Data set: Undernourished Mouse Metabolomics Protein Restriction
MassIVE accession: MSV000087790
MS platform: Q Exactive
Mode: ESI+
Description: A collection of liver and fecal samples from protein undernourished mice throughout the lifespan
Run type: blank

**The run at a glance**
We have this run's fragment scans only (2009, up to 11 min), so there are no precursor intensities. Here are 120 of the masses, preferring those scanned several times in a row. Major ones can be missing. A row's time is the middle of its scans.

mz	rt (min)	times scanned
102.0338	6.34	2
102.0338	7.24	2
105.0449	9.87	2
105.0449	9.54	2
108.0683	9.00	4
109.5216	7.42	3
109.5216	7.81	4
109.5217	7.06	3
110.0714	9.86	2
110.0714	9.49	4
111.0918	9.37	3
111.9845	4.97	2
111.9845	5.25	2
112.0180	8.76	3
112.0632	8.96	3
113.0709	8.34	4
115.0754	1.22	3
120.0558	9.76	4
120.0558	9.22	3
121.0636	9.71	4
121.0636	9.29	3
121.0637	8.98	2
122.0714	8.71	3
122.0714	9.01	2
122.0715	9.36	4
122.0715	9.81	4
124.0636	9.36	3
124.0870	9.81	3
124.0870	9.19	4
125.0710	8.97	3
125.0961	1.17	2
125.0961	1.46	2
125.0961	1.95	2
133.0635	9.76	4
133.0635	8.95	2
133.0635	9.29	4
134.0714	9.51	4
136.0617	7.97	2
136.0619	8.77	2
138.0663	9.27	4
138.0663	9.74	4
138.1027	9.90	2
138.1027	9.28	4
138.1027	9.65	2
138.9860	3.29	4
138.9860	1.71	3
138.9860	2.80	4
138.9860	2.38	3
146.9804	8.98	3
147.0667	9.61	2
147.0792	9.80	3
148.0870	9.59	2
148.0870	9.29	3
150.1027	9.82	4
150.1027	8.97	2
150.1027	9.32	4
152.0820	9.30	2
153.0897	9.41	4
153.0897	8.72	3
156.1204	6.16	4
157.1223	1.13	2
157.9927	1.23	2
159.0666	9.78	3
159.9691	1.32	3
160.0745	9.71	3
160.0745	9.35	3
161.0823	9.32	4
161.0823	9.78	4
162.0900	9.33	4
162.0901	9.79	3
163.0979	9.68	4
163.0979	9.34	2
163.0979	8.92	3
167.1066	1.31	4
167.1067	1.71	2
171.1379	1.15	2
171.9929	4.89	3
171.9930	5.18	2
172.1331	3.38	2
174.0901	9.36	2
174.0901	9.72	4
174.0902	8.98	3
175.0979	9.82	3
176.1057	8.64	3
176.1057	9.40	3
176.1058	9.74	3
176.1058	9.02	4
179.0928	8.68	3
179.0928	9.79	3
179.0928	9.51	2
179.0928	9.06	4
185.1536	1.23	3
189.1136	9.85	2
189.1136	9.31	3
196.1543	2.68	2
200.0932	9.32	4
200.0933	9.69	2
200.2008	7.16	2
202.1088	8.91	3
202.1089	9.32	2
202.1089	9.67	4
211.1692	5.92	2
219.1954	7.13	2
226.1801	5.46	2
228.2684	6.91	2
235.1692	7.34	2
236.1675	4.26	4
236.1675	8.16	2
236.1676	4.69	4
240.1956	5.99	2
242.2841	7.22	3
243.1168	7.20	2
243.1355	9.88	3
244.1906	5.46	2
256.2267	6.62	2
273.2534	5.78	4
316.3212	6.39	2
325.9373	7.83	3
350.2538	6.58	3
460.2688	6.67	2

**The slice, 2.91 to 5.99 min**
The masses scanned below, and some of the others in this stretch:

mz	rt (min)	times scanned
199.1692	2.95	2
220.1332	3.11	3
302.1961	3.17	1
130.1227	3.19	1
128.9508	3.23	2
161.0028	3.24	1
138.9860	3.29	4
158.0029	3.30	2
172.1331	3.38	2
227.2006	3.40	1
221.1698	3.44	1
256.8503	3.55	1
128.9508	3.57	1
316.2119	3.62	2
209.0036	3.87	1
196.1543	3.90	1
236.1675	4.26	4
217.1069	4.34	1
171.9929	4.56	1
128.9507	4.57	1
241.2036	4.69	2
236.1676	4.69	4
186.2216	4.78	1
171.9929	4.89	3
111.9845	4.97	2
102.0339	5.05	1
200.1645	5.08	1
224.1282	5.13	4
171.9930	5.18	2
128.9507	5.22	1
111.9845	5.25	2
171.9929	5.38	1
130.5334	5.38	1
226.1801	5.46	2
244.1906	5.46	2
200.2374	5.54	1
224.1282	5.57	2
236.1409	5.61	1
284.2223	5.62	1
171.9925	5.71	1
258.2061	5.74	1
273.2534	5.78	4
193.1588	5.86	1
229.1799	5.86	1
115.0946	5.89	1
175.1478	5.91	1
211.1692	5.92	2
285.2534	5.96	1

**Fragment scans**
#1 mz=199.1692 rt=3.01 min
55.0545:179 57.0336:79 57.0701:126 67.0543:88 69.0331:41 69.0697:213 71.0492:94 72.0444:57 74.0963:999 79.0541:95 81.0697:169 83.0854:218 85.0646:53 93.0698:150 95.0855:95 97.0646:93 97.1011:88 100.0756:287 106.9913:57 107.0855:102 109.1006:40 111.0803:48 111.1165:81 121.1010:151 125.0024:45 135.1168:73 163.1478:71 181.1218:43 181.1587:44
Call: C12H23O2+; most likely C12H22O2 as [M+H]+. No structure assigned.
Fragment ions:
- 55.0545 = C4H7+
- 57.0336 = C3H5O+
- 57.0701 = C4H9+
- 67.0543 = C5H7+
- 69.0331 = C4H5O+
- 69.0697 = C5H9+
- 71.0492 = C4H7O+
- 79.0541 = C6H7+
- 81.0697 = C6H9+
- 83.0854 = C6H11+
- 85.0646 = C5H9O+
- 93.0698 = C7H9+
- 95.0855 = C7H11+
- 97.0646 = C6H9O+
- 97.1011 = C7H13+
- 107.0855 = C8H11+
- 109.1006 = C8H13+
- 111.0803 = C7H11O+
- 111.1165 = C8H15+
- 121.1010 = C9H13+
- 135.1168 = C10H15+
- 163.1478 = C12H19+
- 181.1587 = C12H21O+

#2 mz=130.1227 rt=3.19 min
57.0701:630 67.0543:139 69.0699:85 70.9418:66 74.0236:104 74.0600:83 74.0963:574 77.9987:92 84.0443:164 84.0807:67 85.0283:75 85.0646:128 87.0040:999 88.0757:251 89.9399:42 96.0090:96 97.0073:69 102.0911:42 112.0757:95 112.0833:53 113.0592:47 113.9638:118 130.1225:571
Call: C7H16NO+; most likely C7H15NO as [M+H]+. No structure assigned.
Fragment ions:
- 57.0701 = C4H9+
- 67.0543 = C5H7+
- 69.0699 = C5H9+
- 74.0600 = C3H8NO+
- 74.0963 = C4H12N+
- 84.0807 = C5H10N+
- 85.0646 = C5H9O+
- 88.0757 = C4H10NO+
- 102.0911 = C5H12NO+
- 130.1225 = precursor
Possible structures for C7H15NO [M+H]+ (probability):
- 0.15 Heptanamide, CCCCCCC(N)=O
- 0.03 N-(2-methylpropyl)propanamide, CCC(=O)NCC(C)C
- 0.82 something else

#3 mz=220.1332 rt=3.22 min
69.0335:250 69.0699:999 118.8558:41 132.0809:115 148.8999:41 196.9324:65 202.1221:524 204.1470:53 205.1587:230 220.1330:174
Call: Composition C13H18NO2+; not identified further.
Fragment ions:
- 69.0335 = C4H5O+
- 69.0699 = C5H9+
- 132.0809 = C9H10N+
- 202.1221 = C13H16NO+
- 220.1330 = precursor

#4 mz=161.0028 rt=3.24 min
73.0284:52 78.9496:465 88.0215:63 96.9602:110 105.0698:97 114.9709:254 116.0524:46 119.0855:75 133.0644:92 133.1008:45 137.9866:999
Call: Reads as inorganic or metal-containing ion.

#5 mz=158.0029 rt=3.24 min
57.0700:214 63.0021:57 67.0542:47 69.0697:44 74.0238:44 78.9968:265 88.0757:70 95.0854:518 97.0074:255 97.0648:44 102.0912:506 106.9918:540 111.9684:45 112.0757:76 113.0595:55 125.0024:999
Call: No confident match or formula.

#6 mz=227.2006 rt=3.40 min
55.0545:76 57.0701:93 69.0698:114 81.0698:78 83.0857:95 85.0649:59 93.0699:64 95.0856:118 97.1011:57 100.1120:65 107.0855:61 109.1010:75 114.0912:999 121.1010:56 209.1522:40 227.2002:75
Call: C14H27O2+; most likely C14H26O2 as [M+H]+. No structure assigned. Much of the strong signal is not assigned to this ion.

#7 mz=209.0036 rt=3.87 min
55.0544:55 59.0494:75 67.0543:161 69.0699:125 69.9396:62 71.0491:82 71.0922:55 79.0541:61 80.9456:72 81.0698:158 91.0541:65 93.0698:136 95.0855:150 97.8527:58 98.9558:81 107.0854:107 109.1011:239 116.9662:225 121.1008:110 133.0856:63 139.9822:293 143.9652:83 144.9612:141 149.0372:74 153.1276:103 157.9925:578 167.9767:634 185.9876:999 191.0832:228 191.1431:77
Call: No confident match or formula.

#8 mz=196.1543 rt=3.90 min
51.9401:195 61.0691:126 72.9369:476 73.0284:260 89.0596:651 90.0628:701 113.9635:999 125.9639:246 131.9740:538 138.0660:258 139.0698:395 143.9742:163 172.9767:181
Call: Ion formula probably C8H22NO4+. This spectrum alone may not be enough to confirm it. Much of the strong signal is not assigned to this ion.

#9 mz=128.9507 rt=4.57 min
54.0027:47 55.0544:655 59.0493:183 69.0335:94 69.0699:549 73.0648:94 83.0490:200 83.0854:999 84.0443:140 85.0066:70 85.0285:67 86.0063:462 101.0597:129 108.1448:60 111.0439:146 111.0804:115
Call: No annotation.

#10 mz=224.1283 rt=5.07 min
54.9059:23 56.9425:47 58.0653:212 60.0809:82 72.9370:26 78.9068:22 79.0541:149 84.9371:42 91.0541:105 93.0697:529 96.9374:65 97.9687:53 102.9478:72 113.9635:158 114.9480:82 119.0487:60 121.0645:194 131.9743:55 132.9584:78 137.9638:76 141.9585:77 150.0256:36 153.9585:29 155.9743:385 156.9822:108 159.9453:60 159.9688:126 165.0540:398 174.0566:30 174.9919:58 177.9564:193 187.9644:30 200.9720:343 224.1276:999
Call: Composition C12H18NO3+; not identified further.

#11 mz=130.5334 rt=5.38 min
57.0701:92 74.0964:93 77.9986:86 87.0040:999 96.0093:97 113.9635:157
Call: No confident match or formula.

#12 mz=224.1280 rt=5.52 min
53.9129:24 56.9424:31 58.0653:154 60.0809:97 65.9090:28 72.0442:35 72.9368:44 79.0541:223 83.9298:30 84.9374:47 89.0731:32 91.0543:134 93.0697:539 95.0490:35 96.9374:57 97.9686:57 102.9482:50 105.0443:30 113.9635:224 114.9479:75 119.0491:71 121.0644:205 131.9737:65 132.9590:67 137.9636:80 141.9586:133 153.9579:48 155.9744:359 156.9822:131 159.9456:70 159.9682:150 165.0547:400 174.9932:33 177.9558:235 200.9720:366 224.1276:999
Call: Composition C12H18NO3+; not identified further.

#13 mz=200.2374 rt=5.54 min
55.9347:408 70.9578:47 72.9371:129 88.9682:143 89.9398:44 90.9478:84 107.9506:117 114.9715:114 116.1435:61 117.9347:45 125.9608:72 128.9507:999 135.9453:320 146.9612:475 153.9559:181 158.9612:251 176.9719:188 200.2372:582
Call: Ion formula probably C13H30N+. This spectrum alone may not be enough to confirm it. Much of the strong signal is not assigned to this ion.

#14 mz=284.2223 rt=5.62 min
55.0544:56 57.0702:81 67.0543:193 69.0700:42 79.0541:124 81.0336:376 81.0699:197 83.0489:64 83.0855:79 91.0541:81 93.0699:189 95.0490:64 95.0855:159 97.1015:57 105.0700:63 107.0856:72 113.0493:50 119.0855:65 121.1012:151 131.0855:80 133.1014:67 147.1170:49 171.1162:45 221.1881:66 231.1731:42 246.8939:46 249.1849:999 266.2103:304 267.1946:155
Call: Composition C16H30NO3+; not identified further.
Fragment ions:
- 55.0544 = C4H7+
- 57.0702 = C4H9+
- 67.0543 = C5H7+
- 69.0700 = C5H9+
- 79.0541 = C6H7+
- 81.0336 = C5H5O+
- 81.0699 = C6H9+
- 83.0489 = C5H7O+
- 83.0855 = C6H11+
- 91.0541 = C7H7+
- 93.0699 = C7H9+
- 95.0490 = C6H7O+
- 95.0855 = C7H11+
- 97.1015 = C7H13+
- 105.0700 = C8H9+
- 107.0856 = C8H11+
- 119.0855 = C9H11+
- 121.1012 = C9H13+
- 131.0855 = C10H11+
- 133.1014 = C10H13+
- 147.1170 = C11H15+
- 171.1162 = C13H15+
- 231.1731 = C16H23O+
- 249.1849 = C16H25O2+
- 266.2103 = C16H28NO2+
- 267.1946 = C16H27O3+

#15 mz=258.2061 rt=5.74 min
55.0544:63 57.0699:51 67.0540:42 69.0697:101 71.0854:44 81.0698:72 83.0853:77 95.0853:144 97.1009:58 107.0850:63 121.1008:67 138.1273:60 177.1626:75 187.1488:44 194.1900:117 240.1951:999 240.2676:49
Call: C14H28NO3+; most likely C14H27NO3 as [M+H]+. No structure assigned. Likely class: Fatty Acyls.
Fragment ions:
- 55.0544 = C4H7+
- 57.0699 = C4H9+
- 67.0540 = C5H7+
- 69.0697 = C5H9+
- 71.0854 = C5H11+
- 81.0698 = C6H9+
- 83.0853 = C6H11+
- 95.0853 = C7H11+
- 97.1009 = C7H13+
- 107.0850 = C8H11+
- 121.1008 = C9H13+
- 138.1273 = C9H16N+
- 177.1626 = C13H21+
- 187.1488 = C14H19+
- 194.1900 = C13H24N+
- 240.1951 = C14H26NO2+
Possible structures for C14H27NO3 [M+H]+ (probability):
- 0.16 14-amino-14-oxotetradecanoic acid, NC(=O)CCCCCCCCCCCCC(=O)O (in silico)
- 0.84 something else

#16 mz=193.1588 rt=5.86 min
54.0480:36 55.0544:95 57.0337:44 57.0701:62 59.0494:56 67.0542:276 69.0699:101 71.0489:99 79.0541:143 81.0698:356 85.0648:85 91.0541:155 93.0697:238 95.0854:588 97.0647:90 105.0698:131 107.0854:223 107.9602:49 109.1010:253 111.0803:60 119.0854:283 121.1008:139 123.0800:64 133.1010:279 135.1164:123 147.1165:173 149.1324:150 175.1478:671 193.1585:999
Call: Composition C13H21O+; not identified further.
Fragment ions:
- 55.0544 = C4H7+
- 57.0337 = C3H5O+
- 57.0701 = C4H9+
- 59.0494 = C3H7O+
- 67.0542 = C5H7+
- 69.0699 = C5H9+
- 71.0489 = C4H7O+
- 79.0541 = C6H7+
- 81.0698 = C6H9+
- 85.0648 = C5H9O+
- 91.0541 = C7H7+
- 93.0697 = C7H9+
- 95.0854 = C7H11+
- 97.0647 = C6H9O+
- 105.0698 = C8H9+
- 107.0854 = C8H11+
- 109.1010 = C8H13+
- 111.0803 = C7H11O+
- 119.0854 = C9H11+
- 121.1008 = C9H13+
- 123.0800 = C8H11O+
- 133.1010 = C10H13+
- 135.1164 = C10H15+
- 147.1165 = C11H15+
- 149.1324 = C11H17+
- 175.1478 = C13H19+
- 193.1585 = precursor

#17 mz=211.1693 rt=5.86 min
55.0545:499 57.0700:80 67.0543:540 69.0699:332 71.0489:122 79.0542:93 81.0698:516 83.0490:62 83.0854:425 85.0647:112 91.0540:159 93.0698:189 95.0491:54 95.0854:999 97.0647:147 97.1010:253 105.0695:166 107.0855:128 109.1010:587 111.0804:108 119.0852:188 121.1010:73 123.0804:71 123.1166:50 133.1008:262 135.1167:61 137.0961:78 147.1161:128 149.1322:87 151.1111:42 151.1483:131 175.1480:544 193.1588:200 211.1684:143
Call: Likely the lipid FA 13:1;O (C13H24O3, [M+H-H2O]+).
Fragment ions:
- 55.0545 = C4H7+
- 57.0700 = C4H9+
- 67.0543 = C5H7+
- 69.0699 = C5H9+
- 71.0489 = C4H7O+
- 79.0542 = C6H7+
- 81.0698 = C6H9+
- 83.0490 = C5H7O+
- 83.0854 = C6H11+
- 85.0647 = C5H9O+
- 91.0540 = C7H7+
- 93.0698 = C7H9+
- 95.0491 = C6H7O+
- 95.0854 = C7H11+
- 97.0647 = C6H9O+
- 97.1010 = C7H13+
- 105.0695 = C8H9+
- 107.0855 = C8H11+
- 109.1010 = C8H13+
- 111.0804 = C7H11O+
- 121.1010 = C9H13+
- 123.0804 = C8H11O+
- 123.1166 = C9H15+
- 133.1008 = C10H13+
- 135.1167 = C10H15+
- 137.0961 = C9H13O+
- 147.1161 = C11H15+
- 149.1322 = C11H17+
- 151.1111 = C10H15O+
- 151.1483 = C11H19+
- 175.1480 = C13H19+
- 193.1588 = C13H21O+
- 211.1684 = precursor

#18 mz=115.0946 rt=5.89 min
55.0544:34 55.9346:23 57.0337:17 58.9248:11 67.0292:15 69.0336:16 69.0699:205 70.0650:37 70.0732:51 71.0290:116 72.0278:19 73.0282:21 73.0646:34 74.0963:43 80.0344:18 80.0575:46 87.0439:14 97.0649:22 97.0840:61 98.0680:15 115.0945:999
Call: Tentatively Caprolactam, OC1=NCCCCC1 (C6H11NO, [M+H]+). The selected precursor is its M+1 isotope peak.

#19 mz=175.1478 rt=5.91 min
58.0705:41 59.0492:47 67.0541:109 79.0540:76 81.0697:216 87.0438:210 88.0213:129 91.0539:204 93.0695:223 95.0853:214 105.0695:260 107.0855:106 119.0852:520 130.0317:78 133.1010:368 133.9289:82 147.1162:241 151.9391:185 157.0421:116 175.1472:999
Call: Composition C13H19+; not identified further. Possibly formed in the source.
Fragment ions:
- 67.0541 = C5H7+
- 79.0540 = C6H7+
- 81.0697 = C6H9+
- 91.0539 = C7H7+
- 93.0695 = C7H9+
- 95.0853 = C7H11+
- 105.0695 = C8H9+
- 107.0855 = C8H11+
- 119.0852 = C9H11+
- 133.1010 = C10H13+
- 147.1162 = C11H15+
- 175.1472 = precursor

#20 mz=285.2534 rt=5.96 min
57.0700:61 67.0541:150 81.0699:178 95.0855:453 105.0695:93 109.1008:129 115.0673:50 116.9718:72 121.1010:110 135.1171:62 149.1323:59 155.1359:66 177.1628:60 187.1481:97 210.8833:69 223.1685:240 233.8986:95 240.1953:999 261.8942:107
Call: Neutral losses: C2H7N to 240.1953. Ranked ion formulas (unconfirmed): C16H33N2O2+ 0.51. Top candidate: [M+H]+ of C16H32N2O2. Assuming C16H33N2O2+: fragment formulas: 240.1953 C14H26NO2+, 177.1628 C13H21+, 149.1323 C11H17+, 135.1171 C10H15+, 121.1010 C9H13+, 109.1008 C8H13+, 105.0695 C8H9+, 95.0855 C7H11+, 81.0699 C6H9+, 67.0541 C5H7+, 57.0700 C4H9+.

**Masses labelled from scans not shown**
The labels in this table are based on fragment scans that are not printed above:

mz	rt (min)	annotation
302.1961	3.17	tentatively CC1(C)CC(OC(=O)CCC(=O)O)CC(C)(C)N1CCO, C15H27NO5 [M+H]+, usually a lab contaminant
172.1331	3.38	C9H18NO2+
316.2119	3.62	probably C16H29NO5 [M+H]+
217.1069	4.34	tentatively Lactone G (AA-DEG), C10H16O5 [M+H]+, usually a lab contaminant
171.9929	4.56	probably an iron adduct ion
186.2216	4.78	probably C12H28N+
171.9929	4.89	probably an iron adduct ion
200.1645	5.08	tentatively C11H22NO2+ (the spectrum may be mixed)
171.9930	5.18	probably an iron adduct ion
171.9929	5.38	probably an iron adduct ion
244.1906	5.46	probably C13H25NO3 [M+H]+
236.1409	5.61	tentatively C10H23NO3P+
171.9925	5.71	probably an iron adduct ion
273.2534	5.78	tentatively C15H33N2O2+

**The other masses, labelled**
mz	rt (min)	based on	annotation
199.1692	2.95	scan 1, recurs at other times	probably C12H22O2 [M+H]+ (perhaps background, or a peak's tail)
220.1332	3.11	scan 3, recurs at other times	C13H18NO2+ (perhaps background, or a peak's tail)
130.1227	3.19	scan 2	probably C7H15NO [M+H]+
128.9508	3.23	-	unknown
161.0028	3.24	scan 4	probably an inorganic or metal-containing ion
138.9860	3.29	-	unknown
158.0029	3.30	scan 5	unknown
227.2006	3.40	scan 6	probably C14H26O2 [M+H]+ (the spectrum may be mixed)
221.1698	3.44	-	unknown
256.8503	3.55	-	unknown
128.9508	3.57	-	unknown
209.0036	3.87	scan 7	unknown
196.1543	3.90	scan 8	tentatively C8H22NO4+ (the spectrum may be mixed)
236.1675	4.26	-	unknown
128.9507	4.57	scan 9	unknown
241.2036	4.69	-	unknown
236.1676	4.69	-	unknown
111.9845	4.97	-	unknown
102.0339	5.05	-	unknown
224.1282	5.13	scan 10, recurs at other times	probably C12H18NO3+ (perhaps background, or a peak's tail)
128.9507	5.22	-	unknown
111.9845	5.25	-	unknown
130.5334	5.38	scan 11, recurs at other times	unknown (perhaps background, or a peak's tail)
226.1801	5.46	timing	probably [M+H-H2O]+ of the molecule that gives 244.1906 (C13H25NO3)
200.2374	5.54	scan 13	tentatively C13H30N+ (the spectrum may be mixed)
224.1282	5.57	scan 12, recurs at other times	probably C12H18NO3+ (perhaps background, or a peak's tail)
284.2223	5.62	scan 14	C16H30NO3+
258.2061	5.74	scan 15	probably C14H27NO3 [M+H]+
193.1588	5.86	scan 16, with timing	probably [M+H-2H2O]+ of the molecule that gives 211.1692 (likely FA 13:1;O)
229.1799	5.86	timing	probably [M+H]+ of the molecule that gives 211.1692 (likely FA 13:1;O)
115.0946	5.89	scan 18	perhaps an isotope peak of C6H12NO+
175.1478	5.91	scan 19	C13H19+
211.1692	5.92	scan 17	likely FA 13:1;O, C13H24O3 [M+H-H2O]+
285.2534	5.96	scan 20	unknown

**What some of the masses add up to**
- At 5.46 min, 2 masses probably come from one molecule, C13H25NO3: 244.1906 [M+H]+ and 226.1801 [M+H-H2O]+.
- At 5.92 min, 3 masses probably come from one molecule, likely FA 13:1;O (C13H24O3): 211.1692 [M+H-H2O]+, 229.1799 [M+H]+ and 193.1588 [M+H-2H2O]+.